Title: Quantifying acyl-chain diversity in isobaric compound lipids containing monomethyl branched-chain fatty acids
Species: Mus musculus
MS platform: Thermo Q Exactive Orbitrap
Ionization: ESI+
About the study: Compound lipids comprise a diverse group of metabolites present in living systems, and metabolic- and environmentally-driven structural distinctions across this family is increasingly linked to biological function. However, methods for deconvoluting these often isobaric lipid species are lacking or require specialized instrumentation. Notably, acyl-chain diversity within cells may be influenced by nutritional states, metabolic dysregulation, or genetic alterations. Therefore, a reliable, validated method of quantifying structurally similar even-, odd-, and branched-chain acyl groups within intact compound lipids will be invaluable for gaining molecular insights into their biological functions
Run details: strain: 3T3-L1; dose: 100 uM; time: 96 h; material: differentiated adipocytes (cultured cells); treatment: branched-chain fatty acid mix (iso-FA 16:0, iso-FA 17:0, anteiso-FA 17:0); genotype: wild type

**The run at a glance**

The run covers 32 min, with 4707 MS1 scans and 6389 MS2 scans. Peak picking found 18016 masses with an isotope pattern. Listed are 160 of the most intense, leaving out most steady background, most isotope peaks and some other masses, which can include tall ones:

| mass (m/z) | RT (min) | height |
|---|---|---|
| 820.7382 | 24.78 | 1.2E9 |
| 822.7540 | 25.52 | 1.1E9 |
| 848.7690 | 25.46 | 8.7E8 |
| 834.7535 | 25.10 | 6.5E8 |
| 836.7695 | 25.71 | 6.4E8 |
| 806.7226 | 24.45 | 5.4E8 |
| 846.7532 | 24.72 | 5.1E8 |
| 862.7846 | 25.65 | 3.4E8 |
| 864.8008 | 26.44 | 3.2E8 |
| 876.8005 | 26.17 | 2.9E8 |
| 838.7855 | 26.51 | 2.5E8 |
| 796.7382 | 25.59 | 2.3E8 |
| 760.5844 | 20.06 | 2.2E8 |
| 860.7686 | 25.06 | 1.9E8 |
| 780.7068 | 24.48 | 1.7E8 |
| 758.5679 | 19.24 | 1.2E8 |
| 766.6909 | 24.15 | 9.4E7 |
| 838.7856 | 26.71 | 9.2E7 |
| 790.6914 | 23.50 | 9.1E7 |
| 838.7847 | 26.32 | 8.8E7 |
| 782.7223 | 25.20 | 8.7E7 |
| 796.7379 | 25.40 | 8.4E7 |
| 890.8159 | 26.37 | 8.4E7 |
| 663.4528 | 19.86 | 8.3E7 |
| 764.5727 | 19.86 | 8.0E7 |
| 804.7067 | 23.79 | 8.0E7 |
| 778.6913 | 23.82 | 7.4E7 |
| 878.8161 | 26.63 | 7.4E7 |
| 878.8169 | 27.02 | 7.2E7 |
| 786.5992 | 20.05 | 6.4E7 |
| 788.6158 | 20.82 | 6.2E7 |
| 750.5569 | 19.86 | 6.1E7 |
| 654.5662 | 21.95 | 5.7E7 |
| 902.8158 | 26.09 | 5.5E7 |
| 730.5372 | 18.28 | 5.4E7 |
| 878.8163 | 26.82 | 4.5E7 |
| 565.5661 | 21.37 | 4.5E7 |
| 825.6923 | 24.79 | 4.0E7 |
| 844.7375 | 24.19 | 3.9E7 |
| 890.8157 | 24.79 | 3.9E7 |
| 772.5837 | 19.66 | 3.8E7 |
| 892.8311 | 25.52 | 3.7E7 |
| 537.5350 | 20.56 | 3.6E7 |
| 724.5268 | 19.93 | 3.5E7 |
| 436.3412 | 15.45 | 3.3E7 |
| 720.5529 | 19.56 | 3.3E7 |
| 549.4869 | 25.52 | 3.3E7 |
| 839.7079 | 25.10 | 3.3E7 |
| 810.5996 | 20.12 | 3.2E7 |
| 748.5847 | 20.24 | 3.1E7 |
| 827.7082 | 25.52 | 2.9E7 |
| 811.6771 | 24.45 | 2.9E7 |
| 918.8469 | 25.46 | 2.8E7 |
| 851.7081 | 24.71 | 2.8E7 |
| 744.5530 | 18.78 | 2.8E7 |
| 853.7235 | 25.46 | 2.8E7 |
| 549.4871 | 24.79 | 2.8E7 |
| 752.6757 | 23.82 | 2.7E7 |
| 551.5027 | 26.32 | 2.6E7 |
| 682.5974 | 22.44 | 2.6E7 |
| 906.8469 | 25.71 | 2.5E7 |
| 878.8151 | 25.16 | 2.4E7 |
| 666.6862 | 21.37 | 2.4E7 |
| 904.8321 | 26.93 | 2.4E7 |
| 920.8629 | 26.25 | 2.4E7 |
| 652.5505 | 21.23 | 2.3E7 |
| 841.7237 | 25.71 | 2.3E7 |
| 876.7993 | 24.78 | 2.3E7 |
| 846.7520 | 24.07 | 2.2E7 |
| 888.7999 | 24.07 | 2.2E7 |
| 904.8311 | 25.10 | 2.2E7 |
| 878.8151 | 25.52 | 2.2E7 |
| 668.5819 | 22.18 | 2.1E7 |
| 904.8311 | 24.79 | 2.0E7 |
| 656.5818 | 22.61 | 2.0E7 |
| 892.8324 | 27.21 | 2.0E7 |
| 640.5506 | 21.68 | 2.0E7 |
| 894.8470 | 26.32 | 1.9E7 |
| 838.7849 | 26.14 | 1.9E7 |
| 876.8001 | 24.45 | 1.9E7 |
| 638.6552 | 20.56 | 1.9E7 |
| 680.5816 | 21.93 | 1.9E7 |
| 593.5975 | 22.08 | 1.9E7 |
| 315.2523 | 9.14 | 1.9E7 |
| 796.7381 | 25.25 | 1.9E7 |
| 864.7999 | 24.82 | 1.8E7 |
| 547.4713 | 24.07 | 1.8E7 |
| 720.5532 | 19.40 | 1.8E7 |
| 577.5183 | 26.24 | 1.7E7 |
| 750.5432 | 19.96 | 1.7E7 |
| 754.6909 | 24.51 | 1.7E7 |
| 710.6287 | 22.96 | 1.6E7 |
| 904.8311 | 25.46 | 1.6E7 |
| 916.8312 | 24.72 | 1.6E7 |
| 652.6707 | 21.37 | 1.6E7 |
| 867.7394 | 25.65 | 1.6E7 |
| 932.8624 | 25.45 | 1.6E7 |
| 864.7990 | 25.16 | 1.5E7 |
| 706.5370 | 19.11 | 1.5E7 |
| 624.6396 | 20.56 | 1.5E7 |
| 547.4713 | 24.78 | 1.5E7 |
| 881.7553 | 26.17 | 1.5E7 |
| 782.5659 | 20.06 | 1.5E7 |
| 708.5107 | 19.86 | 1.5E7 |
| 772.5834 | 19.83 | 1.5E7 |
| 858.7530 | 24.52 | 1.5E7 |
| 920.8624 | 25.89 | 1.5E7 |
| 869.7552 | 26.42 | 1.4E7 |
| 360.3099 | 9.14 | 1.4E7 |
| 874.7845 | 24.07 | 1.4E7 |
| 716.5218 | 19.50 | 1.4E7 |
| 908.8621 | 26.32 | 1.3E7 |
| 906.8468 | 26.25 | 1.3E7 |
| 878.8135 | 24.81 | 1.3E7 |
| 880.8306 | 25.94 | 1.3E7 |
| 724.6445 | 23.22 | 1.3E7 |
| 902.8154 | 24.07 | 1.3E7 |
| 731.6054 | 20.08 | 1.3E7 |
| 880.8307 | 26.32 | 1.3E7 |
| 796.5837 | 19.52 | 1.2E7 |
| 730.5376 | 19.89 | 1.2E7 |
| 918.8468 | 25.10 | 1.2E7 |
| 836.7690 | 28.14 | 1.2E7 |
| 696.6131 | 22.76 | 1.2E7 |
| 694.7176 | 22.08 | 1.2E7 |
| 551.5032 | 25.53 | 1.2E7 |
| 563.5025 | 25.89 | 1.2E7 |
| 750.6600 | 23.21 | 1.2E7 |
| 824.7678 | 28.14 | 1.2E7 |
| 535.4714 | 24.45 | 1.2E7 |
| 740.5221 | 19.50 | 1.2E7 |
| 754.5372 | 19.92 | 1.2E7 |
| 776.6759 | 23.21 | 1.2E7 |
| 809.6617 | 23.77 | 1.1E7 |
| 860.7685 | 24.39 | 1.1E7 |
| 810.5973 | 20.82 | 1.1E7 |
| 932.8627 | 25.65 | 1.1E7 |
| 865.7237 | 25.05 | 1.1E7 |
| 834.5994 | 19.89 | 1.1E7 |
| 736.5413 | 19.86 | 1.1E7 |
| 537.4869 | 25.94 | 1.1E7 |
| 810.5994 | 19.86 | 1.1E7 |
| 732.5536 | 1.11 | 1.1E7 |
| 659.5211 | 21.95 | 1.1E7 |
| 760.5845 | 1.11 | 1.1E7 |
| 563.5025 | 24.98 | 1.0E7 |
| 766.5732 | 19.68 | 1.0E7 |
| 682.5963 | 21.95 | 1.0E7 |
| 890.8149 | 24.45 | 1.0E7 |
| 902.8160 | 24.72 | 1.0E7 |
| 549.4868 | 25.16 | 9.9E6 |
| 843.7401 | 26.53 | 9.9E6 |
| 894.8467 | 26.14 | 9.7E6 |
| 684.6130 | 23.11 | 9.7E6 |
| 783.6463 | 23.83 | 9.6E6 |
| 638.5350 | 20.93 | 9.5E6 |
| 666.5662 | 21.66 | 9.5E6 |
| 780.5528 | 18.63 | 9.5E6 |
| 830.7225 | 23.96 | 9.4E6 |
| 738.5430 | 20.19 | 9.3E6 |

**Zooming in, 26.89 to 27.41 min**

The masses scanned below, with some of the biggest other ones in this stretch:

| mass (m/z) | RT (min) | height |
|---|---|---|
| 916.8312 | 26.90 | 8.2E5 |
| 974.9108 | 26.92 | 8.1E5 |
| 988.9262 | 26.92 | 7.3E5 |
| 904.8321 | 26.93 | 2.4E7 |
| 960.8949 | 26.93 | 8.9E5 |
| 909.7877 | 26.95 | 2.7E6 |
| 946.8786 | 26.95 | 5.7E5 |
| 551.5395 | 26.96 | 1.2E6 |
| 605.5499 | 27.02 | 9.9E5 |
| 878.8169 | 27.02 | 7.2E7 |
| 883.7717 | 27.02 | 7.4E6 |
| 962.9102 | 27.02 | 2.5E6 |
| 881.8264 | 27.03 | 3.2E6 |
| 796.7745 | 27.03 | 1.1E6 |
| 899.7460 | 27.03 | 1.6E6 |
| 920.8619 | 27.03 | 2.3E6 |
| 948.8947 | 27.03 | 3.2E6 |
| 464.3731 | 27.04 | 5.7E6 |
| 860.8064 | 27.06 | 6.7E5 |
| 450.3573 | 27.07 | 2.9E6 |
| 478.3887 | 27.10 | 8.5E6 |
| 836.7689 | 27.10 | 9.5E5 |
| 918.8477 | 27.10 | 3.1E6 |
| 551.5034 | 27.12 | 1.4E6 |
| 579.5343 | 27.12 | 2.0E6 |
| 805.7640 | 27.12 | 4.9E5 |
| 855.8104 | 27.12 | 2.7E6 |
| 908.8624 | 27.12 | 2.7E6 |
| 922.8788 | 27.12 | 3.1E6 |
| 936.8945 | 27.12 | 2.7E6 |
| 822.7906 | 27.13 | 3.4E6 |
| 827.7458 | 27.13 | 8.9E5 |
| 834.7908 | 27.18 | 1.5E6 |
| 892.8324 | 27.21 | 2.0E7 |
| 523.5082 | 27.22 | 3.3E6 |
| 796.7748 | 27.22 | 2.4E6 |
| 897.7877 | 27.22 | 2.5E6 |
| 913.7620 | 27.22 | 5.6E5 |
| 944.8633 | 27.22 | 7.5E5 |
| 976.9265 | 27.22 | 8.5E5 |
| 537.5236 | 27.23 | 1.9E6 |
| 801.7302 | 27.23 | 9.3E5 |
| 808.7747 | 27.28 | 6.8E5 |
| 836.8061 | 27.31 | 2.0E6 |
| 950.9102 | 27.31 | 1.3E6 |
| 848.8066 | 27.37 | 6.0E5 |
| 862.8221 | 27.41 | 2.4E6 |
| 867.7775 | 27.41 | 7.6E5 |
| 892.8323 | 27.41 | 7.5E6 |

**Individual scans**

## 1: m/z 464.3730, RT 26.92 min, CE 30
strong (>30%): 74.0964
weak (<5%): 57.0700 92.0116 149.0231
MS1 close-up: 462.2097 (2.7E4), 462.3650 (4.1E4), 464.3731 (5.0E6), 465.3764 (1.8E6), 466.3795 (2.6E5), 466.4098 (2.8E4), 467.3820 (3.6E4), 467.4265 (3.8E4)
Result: Ion formula probably C28H50NO4+. Confidence 0.78.
Peak formulas, by exact mass: 74.0964 C4H12N+

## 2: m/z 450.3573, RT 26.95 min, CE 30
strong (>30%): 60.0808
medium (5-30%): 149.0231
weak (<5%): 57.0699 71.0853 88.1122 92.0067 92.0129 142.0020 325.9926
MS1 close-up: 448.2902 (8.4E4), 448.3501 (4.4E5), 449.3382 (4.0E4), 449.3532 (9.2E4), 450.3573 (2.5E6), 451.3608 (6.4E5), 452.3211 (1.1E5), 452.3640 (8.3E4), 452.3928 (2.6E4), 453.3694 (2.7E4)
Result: The ion is C27H48NO4+. This scan alone may not settle the call. Confidence 0.95.
Peak formulas, by exact mass: 60.0808 C3H10N+ | 149.0231 C8H5O3+

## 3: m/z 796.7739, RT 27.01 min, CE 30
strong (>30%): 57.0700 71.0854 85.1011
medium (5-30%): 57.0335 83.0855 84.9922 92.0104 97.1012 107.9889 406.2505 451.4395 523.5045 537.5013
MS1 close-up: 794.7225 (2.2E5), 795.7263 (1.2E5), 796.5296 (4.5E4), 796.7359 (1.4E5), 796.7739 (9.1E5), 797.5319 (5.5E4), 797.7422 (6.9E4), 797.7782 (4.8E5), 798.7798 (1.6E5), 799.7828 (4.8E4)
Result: C50H102NO5+; most likely C50H98O5 as [M+NH4]+. No structure assigned. Confidence 0.97. Class: Glycerolipids.
Peak formulas, by exact mass: 57.0335 C3H5O+ | 57.0700 C4H9+ | 71.0854 C5H11+ | 83.0855 C6H11+ | 84.9922 C3HO3+ | 85.1011 C6H13+ | 97.1012 C7H13+

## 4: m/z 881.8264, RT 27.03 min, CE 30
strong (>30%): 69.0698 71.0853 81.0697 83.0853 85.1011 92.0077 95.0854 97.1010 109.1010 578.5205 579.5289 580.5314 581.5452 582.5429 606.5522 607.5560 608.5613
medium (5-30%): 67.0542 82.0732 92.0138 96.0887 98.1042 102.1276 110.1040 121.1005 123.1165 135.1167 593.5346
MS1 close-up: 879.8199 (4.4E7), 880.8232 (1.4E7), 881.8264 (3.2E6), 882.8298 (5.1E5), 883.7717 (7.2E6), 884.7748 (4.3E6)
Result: The ion is C54H109N2O6+. This ion alone may not settle the call. Confidence 0.96.
Peak formulas, by exact mass: 67.0542 C5H7+ | 69.0698 C5H9+ | 71.0853 C5H11+ | 81.0697 C6H9+ | 83.0853 C6H11+ | 85.1011 C6H13+ | 95.0854 C7H11+ | 97.1010 C7H13+ | 102.1276 C6H16N+ | 109.1010 C8H13+ | 121.1005 C9H13+ | 123.1165 C9H15+ | 135.1167 C10H15+ | 582.5429 C36H72NO4+ | 608.5613 C38H74NO4+

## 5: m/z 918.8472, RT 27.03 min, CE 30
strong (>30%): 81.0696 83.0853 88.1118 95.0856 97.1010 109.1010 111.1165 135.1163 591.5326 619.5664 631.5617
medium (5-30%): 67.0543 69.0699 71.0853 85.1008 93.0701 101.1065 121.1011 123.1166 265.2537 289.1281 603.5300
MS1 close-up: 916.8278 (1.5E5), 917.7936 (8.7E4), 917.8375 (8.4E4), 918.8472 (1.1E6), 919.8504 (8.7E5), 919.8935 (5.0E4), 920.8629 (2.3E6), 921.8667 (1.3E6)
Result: The ion is C58H112NO6+. Confidence 1.00.
Peak formulas, by exact mass: 67.0543 C5H7+ | 69.0699 C5H9+ | 71.0853 C5H11+ | 81.0696 C6H9+ | 83.0853 C6H11+ | 85.1008 C6H13+ | 93.0701 C7H9+ | 95.0856 C7H11+ | 97.1010 C7H13+ | 109.1010 C8H13+ | 111.1165 C8H15+ | 121.1011 C9H13+ | 123.1166 C9H15+ | 135.1163 C10H15+ | 591.5326 C38H71O4+ | 619.5664 C40H75O4+

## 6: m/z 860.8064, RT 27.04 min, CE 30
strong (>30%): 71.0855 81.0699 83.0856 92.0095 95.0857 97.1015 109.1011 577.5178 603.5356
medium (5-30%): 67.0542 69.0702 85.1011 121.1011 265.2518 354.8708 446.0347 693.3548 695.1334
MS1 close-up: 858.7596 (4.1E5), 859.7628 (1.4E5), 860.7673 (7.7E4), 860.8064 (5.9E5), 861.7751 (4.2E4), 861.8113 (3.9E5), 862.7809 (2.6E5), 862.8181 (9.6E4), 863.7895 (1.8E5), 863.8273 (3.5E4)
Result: Ion formula probably C55H106NO5+. The call may need more than this one scan. Confidence 0.67.
Peak formulas, by exact mass: 67.0542 C5H7+ | 69.0702 C5H9+ | 71.0855 C5H11+ | 81.0699 C6H9+ | 83.0856 C6H11+ | 85.1011 C6H13+ | 95.0857 C7H11+ | 97.1015 C7H13+ | 109.1011 C8H13+ | 121.1011 C9H13+ | 265.2518 C18H33O+ | 577.5178 C37H69O4+

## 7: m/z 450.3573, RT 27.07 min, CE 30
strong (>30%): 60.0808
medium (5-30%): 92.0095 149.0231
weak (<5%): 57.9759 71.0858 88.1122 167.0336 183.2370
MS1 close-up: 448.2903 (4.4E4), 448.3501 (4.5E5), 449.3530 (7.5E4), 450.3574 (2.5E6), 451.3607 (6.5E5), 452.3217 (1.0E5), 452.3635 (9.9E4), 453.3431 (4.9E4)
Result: The ion is C27H48NO4+. Confidence 0.97.
Peak formulas, by exact mass: 60.0808 C3H10N+ | 149.0231 C8H5O3+

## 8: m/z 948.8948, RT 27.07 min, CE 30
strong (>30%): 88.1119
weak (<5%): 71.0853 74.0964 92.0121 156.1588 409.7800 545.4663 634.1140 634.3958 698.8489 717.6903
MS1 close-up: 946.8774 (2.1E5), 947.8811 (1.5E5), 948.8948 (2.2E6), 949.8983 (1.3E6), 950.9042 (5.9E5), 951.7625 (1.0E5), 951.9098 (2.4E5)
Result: Ion formula probably C60H118NO6+. Confidence 0.89.

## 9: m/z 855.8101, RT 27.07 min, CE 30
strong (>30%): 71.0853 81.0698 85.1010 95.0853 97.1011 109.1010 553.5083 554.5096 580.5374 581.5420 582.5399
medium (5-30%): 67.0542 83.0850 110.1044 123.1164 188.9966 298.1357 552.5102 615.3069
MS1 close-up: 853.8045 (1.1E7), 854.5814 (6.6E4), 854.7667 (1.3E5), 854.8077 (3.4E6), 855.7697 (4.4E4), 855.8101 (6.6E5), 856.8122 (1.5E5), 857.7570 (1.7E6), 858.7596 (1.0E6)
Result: The ion is C52H107N2O6+. This ion alone may not settle the call. Confidence 0.97.
Peak formulas, by exact mass: 67.0542 C5H7+ | 71.0853 C5H11+ | 81.0698 C6H9+ | 83.0850 C6H11+ | 85.1010 C6H13+ | 95.0853 C7H11+ | 97.1011 C7H13+ | 109.1010 C8H13+ | 123.1164 C9H15+

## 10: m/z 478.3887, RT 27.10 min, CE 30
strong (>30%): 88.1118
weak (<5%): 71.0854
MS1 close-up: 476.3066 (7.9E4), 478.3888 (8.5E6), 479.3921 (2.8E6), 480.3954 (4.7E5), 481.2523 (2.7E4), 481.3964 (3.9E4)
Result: Ion formula probably C29H52NO4+. Confidence 0.81.
Peak formulas, by exact mass: 88.1118 C5H14N+

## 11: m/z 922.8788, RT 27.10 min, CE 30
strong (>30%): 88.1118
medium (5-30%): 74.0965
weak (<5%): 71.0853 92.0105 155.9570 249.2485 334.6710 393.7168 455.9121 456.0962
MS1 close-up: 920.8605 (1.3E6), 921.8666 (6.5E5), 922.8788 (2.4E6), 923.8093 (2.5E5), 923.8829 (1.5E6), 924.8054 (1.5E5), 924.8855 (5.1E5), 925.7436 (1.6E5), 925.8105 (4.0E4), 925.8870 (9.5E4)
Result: Ion formula probably C58H116NO6+. Confidence 0.83.

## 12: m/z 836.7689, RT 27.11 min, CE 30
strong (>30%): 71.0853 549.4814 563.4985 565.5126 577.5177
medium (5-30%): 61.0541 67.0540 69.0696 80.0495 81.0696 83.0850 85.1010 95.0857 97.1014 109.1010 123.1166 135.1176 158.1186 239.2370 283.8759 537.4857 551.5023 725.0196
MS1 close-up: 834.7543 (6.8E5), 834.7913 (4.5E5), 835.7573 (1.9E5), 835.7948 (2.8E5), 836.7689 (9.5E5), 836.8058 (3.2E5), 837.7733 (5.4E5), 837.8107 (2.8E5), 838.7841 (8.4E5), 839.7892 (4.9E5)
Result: The ion is C52H102NO6+. Confidence 0.99.
Peak formulas, by exact mass: 67.0540 C5H7+ | 69.0696 C5H9+ | 71.0853 C5H11+ | 81.0696 C6H9+ | 83.0850 C6H11+ | 85.1010 C6H13+ | 95.0857 C7H11+ | 97.1014 C7H13+ | 109.1010 C8H13+ | 123.1166 C9H15+ | 239.2370 C16H31O+ | 537.4857 C34H65O4+ | 551.5023 C35H67O4+ | 577.5177 C37H69O4+

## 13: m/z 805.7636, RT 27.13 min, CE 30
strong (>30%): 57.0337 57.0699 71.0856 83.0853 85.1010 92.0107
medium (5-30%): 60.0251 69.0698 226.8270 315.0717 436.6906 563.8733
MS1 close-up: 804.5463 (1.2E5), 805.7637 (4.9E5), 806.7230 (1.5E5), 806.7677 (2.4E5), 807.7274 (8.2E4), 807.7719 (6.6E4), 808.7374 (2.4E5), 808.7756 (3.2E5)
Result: Ion formula probably C52H101O5+. This ion alone may not settle the call. Confidence 0.68.
Peak formulas, by exact mass: 57.0337 C3H5O+ | 57.0699 C4H9+ | 69.0698 C5H9+ | 71.0856 C5H11+ | 83.0853 C6H11+ | 85.1010 C6H13+

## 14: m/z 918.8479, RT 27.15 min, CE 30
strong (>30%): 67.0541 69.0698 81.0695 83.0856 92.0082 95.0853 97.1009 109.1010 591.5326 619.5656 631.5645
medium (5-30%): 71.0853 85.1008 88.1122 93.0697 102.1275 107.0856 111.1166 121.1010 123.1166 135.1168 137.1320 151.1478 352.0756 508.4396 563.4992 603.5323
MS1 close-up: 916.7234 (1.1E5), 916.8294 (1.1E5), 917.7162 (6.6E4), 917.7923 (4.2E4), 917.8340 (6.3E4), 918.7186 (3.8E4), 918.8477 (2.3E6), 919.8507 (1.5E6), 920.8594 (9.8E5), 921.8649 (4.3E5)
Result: The ion is C58H112NO6+. Confidence 0.98. Class: Glycerolipids.
Peak formulas, by exact mass: 67.0541 C5H7+ | 69.0698 C5H9+ | 71.0853 C5H11+ | 81.0695 C6H9+ | 83.0856 C6H11+ | 85.1008 C6H13+ | 93.0697 C7H9+ | 95.0853 C7H11+ | 97.1009 C7H13+ | 107.0856 C8H11+ | 109.1010 C8H13+ | 111.1166 C8H15+ | 121.1010 C9H13+ | 123.1166 C9H15+ | 135.1168 C10H15+ | 137.1320 C10H17+ | 151.1478 C11H19+ | 591.5326 C38H71O4+ | 603.5323 C39H71O4+ | 619.5656 C40H75O4+ | 631.5645 C41H75O4+

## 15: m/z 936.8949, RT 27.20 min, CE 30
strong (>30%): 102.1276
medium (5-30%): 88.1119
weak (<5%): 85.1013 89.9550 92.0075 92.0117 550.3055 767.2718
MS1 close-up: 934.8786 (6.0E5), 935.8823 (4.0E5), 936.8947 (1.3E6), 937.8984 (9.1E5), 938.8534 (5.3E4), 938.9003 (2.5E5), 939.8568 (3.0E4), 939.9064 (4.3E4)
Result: The ion is C59H118NO6+. Confidence 0.99.
Peak formulas, by exact mass: 85.1013 C6H13+

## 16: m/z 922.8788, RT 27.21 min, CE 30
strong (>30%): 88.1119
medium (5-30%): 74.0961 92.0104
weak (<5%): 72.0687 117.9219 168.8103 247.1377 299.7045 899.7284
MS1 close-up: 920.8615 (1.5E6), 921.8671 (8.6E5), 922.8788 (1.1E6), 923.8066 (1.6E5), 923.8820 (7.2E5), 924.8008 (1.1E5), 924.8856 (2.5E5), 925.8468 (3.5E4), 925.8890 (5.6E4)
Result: Ion formula probably C58H116NO6+. Confidence 0.83.

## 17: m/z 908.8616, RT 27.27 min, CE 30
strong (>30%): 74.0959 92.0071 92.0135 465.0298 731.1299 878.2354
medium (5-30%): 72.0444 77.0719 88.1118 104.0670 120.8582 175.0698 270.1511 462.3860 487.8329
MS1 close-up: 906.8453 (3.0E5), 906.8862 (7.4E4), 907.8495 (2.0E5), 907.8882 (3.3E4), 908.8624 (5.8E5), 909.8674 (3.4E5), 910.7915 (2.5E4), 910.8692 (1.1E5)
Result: Ion formula probably C57H114NO6+.

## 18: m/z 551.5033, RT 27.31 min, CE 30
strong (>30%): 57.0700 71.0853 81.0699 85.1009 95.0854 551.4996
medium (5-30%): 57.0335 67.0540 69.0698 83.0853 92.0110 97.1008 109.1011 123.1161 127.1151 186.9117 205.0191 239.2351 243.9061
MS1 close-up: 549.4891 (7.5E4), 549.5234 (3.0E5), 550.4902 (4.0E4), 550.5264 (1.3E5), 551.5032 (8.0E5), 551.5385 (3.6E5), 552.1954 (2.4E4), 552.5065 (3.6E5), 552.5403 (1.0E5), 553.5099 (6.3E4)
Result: The ion is C35H67O4+. Confidence 1.00.
Peak formulas, by exact mass: 57.0335 C3H5O+ | 57.0700 C4H9+ | 67.0540 C5H7+ | 69.0698 C5H9+ | 71.0853 C5H11+ | 81.0699 C6H9+ | 83.0853 C6H11+ | 85.1009 C6H13+ | 95.0854 C7H11+ | 97.1008 C7H13+ | 109.1011 C8H13+ | 123.1161 C9H15+ | 551.4996 precursor

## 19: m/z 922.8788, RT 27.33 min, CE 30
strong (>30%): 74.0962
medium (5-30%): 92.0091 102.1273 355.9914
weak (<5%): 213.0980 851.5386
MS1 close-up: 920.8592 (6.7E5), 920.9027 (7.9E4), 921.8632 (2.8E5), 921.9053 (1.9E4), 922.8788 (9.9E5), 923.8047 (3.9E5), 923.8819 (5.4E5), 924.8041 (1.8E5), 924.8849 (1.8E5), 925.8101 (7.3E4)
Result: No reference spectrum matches. Formula: undetermined. Fragments with one fitting formula: 102.1273 C6H16N+, 74.0962 C4H12N+.

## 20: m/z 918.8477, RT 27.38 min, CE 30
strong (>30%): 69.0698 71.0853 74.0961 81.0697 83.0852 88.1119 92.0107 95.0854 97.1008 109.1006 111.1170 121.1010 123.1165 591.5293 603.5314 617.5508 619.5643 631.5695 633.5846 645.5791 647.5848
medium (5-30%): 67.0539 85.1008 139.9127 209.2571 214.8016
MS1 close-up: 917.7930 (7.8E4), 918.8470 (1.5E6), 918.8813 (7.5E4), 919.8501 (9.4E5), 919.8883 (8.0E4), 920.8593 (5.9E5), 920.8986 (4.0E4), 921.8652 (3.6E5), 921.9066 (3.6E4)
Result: The ion is C58H112NO6+. Confidence 1.00.
Peak formulas, by exact mass: 67.0539 C5H7+ | 69.0698 C5H9+ | 71.0853 C5H11+ | 81.0697 C6H9+ | 83.0852 C6H11+ | 85.1008 C6H13+ | 95.0854 C7H11+ | 97.1008 C7H13+ | 109.1006 C8H13+ | 111.1170 C8H15+ | 121.1010 C9H13+ | 123.1165 C9H15+ | 603.5314 C39H71O4+ | 617.5508 C40H73O4+ | 619.5643 C40H75O4+ | 645.5791 C42H77O4+ | 647.5848 C41H77NO4+•

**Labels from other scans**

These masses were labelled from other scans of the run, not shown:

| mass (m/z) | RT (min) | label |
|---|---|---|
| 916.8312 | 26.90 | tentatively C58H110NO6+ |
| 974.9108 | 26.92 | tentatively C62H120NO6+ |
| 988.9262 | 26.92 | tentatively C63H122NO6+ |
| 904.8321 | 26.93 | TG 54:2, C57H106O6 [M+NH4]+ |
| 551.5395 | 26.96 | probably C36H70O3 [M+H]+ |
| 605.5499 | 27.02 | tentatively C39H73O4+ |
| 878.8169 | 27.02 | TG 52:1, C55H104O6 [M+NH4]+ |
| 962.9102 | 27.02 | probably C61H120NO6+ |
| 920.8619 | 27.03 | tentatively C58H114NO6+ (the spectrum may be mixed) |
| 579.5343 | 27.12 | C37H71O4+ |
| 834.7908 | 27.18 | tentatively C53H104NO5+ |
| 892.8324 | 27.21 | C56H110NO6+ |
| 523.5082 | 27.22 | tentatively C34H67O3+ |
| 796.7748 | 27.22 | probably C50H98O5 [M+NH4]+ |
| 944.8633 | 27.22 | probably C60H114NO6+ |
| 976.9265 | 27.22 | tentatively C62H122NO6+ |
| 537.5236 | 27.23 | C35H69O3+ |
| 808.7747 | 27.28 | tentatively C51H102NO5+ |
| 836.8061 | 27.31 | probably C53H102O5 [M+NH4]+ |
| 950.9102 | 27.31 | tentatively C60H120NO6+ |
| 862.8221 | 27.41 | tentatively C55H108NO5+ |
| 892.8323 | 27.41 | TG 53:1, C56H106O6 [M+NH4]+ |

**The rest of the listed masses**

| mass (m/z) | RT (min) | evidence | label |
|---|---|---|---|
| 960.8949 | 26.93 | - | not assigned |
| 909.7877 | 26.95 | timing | probably [M+Na]+ of the molecule that gives 904.8321 (TG 54:2) |
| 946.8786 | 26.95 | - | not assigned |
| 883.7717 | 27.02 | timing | probably [M+Na]+ of the molecule that gives 878.8169 (TG 52:1) |
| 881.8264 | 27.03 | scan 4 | probably C54H109N2O6+ |
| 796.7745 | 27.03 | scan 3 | probably C50H98O5 [M+NH4]+ |
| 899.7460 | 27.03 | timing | probably [M+K]+ of the molecule that gives 878.8169 (TG 52:1) |
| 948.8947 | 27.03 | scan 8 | tentatively C60H118NO6+ |
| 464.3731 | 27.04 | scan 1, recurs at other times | tentatively C28H50NO4+ (perhaps background, or a peak's tail) |
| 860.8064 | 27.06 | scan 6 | tentatively C55H106NO5+ |
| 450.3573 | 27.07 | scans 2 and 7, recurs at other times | probably C27H48NO4+ (perhaps background, or a peak's tail) |
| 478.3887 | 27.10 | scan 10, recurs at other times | tentatively C29H52NO4+ (perhaps background, or a peak's tail) |
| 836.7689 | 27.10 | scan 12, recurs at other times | C52H102NO6+ (perhaps background, or a peak's tail) |
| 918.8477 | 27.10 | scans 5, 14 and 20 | C58H112NO6+ |
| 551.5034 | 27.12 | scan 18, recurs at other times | C35H67O4+ (perhaps background, or a peak's tail) |
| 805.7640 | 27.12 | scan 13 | tentatively C52H101O5+, which with 827.7458 and 822.7906 fits [M+H]+ of C52H100O5 |
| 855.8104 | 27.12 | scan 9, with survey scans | probably an isotope peak of 852.8014, and not the ion that its scan alone suggests |
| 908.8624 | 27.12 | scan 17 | tentatively C57H114NO6+ |
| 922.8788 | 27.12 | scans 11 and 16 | tentatively C58H116NO6+ |
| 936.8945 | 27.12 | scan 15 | C59H118NO6+ |
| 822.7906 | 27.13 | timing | probably [M+NH4]+ of the molecule that gives 805.7640 (tentatively C52H100O5) |
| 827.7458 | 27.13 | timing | probably [M+Na]+ of the molecule that gives 805.7640 (tentatively C52H100O5) |
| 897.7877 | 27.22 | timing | probably [M+Na]+ of the molecule that gives 892.8324 (C56H106O6) |
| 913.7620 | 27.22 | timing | probably [M+K]+ of the molecule that gives 892.8324 (C56H106O6) |
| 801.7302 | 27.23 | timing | probably [M+Na]+ of the molecule that gives 796.7748 (C50H98O5) |
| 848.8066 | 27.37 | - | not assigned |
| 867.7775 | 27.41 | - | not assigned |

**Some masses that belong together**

- At 26.93 min, 2 masses probably come from one molecule, TG 54:2 (C57H106O6): 904.8321 [M+NH4]+ and 909.7877 [M+Na]+.
- At 27.02 min, 3 masses probably come from one molecule, TG 52:1 (C55H104O6): 878.8169 [M+NH4]+, 883.7717 [M+Na]+ and 899.7460 [M+K]+.
- At 27.12 min, 3 masses probably come from one molecule, C52H100O5: 805.7640 [M+H]+, 827.7458 [M+Na]+ and 822.7906 [M+NH4]+.
- At 27.21 min, 3 masses probably come from one molecule, C56H106O6: 892.8324 [M+NH4]+, 897.7877 [M+Na]+ and 913.7620 [M+K]+.
- At 27.22 min, 2 masses probably come from one molecule, C50H98O5: 796.7748 [M+NH4]+ and 801.7302 [M+Na]+.